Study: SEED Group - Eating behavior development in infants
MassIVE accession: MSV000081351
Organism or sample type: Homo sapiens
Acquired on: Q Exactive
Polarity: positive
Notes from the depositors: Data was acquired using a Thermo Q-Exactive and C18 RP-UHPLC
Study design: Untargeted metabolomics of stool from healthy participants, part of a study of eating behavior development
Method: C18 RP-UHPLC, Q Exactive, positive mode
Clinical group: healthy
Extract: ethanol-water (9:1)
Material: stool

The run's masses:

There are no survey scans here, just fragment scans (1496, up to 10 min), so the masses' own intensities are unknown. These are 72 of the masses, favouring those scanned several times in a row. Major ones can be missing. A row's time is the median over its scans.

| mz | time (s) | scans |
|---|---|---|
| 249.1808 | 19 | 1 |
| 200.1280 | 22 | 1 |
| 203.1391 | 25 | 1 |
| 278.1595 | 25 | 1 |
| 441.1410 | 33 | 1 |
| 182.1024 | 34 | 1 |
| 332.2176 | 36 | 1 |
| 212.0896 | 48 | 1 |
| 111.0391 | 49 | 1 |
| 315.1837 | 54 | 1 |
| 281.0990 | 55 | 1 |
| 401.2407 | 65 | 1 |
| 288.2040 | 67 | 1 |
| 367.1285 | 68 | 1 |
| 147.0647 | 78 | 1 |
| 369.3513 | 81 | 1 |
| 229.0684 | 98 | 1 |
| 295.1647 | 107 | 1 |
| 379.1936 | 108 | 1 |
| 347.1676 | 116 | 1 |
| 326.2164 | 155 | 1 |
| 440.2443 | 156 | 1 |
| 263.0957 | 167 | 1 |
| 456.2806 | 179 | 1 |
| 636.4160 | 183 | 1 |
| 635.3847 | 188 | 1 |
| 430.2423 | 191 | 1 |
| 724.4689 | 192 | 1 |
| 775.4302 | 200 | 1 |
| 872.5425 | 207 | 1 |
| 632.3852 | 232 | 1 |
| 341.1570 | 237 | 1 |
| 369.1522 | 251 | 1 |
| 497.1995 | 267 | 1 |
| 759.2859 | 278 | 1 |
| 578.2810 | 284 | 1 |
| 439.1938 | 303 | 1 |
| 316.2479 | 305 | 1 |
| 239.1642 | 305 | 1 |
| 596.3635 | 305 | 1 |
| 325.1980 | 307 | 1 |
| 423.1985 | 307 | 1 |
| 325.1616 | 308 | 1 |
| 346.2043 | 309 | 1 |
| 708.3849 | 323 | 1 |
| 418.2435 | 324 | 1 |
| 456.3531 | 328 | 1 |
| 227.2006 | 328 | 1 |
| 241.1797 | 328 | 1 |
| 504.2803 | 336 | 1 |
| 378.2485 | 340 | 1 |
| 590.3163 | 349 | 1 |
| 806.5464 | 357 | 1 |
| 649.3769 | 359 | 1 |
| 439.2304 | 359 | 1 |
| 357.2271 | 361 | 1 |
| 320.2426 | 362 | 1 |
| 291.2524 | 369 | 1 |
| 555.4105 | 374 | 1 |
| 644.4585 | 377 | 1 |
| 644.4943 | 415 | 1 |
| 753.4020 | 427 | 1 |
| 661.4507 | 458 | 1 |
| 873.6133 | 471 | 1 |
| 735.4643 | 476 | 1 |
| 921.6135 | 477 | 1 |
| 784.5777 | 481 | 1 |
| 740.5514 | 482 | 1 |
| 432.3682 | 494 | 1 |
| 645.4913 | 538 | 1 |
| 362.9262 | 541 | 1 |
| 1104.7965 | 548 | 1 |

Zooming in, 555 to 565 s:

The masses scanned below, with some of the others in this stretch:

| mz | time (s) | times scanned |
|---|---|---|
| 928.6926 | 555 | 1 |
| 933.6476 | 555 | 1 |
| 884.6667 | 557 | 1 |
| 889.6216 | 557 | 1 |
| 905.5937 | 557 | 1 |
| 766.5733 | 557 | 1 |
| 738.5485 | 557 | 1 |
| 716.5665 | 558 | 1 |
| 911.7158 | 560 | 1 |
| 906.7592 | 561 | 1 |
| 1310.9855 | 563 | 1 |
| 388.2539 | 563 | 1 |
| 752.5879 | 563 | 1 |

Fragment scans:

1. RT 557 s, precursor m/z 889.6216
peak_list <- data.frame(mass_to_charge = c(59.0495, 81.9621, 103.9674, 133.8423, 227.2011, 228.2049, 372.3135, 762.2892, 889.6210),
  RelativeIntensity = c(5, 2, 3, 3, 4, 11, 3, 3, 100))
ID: Best ion formula, uncertain: C46H90NaO14+. A better scan would help confirm this.

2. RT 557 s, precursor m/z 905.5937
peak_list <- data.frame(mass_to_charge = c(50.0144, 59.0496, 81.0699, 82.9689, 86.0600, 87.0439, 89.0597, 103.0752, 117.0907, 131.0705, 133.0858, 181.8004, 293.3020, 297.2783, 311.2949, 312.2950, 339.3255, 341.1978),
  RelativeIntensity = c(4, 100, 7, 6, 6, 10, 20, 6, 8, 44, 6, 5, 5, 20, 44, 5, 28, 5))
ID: Tentatively CCCCCCCCCCCCCCCC(=O)OCCOCCOCCOCCOCCOCCOCCOCCOCCOCCOCCOC(=O)CCCCCCC or a related isomer (C46H90O14, [M+K]+). Another ion of the same compound would help confirm this.
Peaks:
- 59.0496 C3H7O+
- 81.0699 C6H9+
- 87.0439 C4H7O2+
- 89.0597 C4H9O2+
- 103.0752 C5H11O2+
- 117.0907 C6H13O2+
- 131.0705 C6H11O3+
- 297.2783 C19H37O2+
- 311.2949 C20H39O2+
- 339.3255 C22H43O2+

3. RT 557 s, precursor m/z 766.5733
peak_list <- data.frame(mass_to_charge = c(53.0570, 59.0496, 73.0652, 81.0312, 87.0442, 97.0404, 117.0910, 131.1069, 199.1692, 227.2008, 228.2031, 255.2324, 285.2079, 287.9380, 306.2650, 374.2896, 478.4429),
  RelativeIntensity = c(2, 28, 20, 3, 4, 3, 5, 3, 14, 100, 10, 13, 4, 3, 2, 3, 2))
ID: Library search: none. Formula: undetermined. Low-mass fragments fit 73.0652 C4H9O+, 59.0496 C3H7O+.

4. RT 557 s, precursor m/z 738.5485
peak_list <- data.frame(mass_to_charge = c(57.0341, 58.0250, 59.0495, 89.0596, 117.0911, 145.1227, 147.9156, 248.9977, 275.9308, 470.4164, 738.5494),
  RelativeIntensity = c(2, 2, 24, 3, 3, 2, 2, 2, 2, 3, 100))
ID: A weak lead: HexCer 34:1;O3, C40H77NO9, [M+Na]+. Another ion of the same compound would help confirm this.
Peaks:
- 57.0341 C3H5O+
- 59.0495 C3H7O+
- 117.0911 C6H13O2+
- 145.1227 C8H17O2+
- 738.5494 C40H77NNaO9+ precursor

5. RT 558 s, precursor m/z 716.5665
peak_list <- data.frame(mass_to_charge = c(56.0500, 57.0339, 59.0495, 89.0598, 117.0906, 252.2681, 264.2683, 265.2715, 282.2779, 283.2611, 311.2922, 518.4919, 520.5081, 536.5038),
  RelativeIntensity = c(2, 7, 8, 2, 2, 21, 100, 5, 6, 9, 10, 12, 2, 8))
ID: Comes out with scan 4, and together they fit one molecule, C40H77NO9, as [M+Na]+ there and [M+H]+ here. A weak lead: HexCer 34:1;O3, C40H77NO9, [M+H]+. A better scan would help confirm this.
Peaks:
- 57.0339 C3H5O+
- 59.0495 C3H7O+
- 252.2681 C17H34N+
- 264.2683 C18H34N+
- 518.4919 C34H64NO2+
- 536.5038 C34H66NO3+

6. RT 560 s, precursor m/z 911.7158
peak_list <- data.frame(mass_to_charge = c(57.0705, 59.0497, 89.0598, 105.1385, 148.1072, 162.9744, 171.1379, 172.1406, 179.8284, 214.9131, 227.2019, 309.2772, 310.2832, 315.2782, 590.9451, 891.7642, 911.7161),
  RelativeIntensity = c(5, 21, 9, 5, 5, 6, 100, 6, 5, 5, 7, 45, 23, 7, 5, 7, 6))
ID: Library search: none. Formula: undetermined. Low-mass fragments fit 171.1379 C10H19O2+, 89.0598 C4H9O2+, 59.0497 C3H7O+.

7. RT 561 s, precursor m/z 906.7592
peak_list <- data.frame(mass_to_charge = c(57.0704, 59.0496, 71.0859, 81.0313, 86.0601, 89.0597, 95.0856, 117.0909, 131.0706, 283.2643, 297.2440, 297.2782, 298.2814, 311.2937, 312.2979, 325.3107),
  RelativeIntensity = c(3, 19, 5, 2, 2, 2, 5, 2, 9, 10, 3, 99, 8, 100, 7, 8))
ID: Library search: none. Formula: undetermined. Low-mass fragments fit 131.0706 C6H11O3+, 59.0496 C3H7O+.

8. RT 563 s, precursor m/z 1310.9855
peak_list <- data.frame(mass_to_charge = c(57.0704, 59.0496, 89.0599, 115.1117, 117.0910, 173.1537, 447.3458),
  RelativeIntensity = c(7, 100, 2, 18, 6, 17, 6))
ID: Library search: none. Formula: undetermined. Low-mass fragments fit 173.1537 C10H21O2+, 117.0910 C6H13O2+, 115.1117 C7H15O+, 59.0496 C3H7O+, 57.0704 C4H9+.

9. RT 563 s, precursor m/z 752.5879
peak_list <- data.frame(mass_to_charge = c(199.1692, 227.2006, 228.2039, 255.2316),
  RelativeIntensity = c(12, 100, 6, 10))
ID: Tentatively CCCCCCCCCCCC(=O)OCCOCCOCCOCCOCCOCCOCCOCCOC(=O)CCCCCCCCCCC or a related isomer (C40H78O11, [M+NH4]+). Class: Glycerolipids.
Peaks:
- 199.1692 C12H23O2+
- 227.2006 C14H27O2+
- 255.2316 C16H31O2+

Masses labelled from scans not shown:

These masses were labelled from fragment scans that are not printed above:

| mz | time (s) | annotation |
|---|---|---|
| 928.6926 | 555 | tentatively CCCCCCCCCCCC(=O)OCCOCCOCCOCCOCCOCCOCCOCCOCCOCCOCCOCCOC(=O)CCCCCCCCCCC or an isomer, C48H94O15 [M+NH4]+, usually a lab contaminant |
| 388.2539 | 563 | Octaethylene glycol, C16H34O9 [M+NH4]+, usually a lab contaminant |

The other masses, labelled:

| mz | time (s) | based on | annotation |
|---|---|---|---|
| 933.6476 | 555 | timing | probably [M+Na]+ of the molecule that gives 928.6926 (C48H94O15), usually a lab contaminant |
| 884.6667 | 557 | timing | probably [M+NH4]+ of the molecule that gives 905.5937 (C46H90O14), usually a lab contaminant |
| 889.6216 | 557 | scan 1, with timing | probably [M+Na]+ of the molecule that gives 905.5937 (C46H90O14), usually a lab contaminant |
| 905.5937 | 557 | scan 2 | tentatively CCCCCCCCCCCCCCCC(=O)OCCOCCOCCOCCOCCOCCOCCOCCOCCOCCOCCOC(=O)CCCCCCC or an isomer, C46H90O14 [M+K]+, usually a lab contaminant |
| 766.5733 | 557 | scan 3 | unlabelled |
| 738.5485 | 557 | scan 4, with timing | probably [M+Na]+ of the molecule that gives 716.5665 (tentatively HexCer 34:1;O3) |
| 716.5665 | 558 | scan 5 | tentatively HexCer 34:1;O3, C40H77NO9 [M+H]+ |
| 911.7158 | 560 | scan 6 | unlabelled |
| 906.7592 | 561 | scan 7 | unlabelled |
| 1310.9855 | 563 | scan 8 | unlabelled |
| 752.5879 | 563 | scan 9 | tentatively CCCCCCCCCCCC(=O)OCCOCCOCCOCCOCCOCCOCCOCCOC(=O)CCCCCCCCCCC or an isomer, C40H78O11 [M+NH4]+, usually a lab contaminant |

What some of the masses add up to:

- At 555 s, 2 masses probably come from one molecule, tentatively CCCCCCCCCCCC(=O)OCCOCCOCCOCCOCCOCCOCCOCCOCCOCCOCCOCCOC(=O)CCCCCCCCCCC or an isomer (C48H94O15), usually a lab contaminant: 928.6926 [M+NH4]+ and 933.6476 [M+Na]+.
- At 557 s, 3 masses probably come from one molecule, tentatively CCCCCCCCCCCCCCCC(=O)OCCOCCOCCOCCOCCOCCOCCOCCOCCOCCOCCOC(=O)CCCCCCC or an isomer (C46H90O14), usually a lab contaminant: 905.5937 [M+K]+, 889.6216 [M+Na]+ and 884.6667 [M+NH4]+.
- At 558 s, 2 masses probably come from one molecule, tentatively HexCer 34:1;O3 (C40H77NO9): 716.5665 [M+H]+ and 738.5485 [M+Na]+.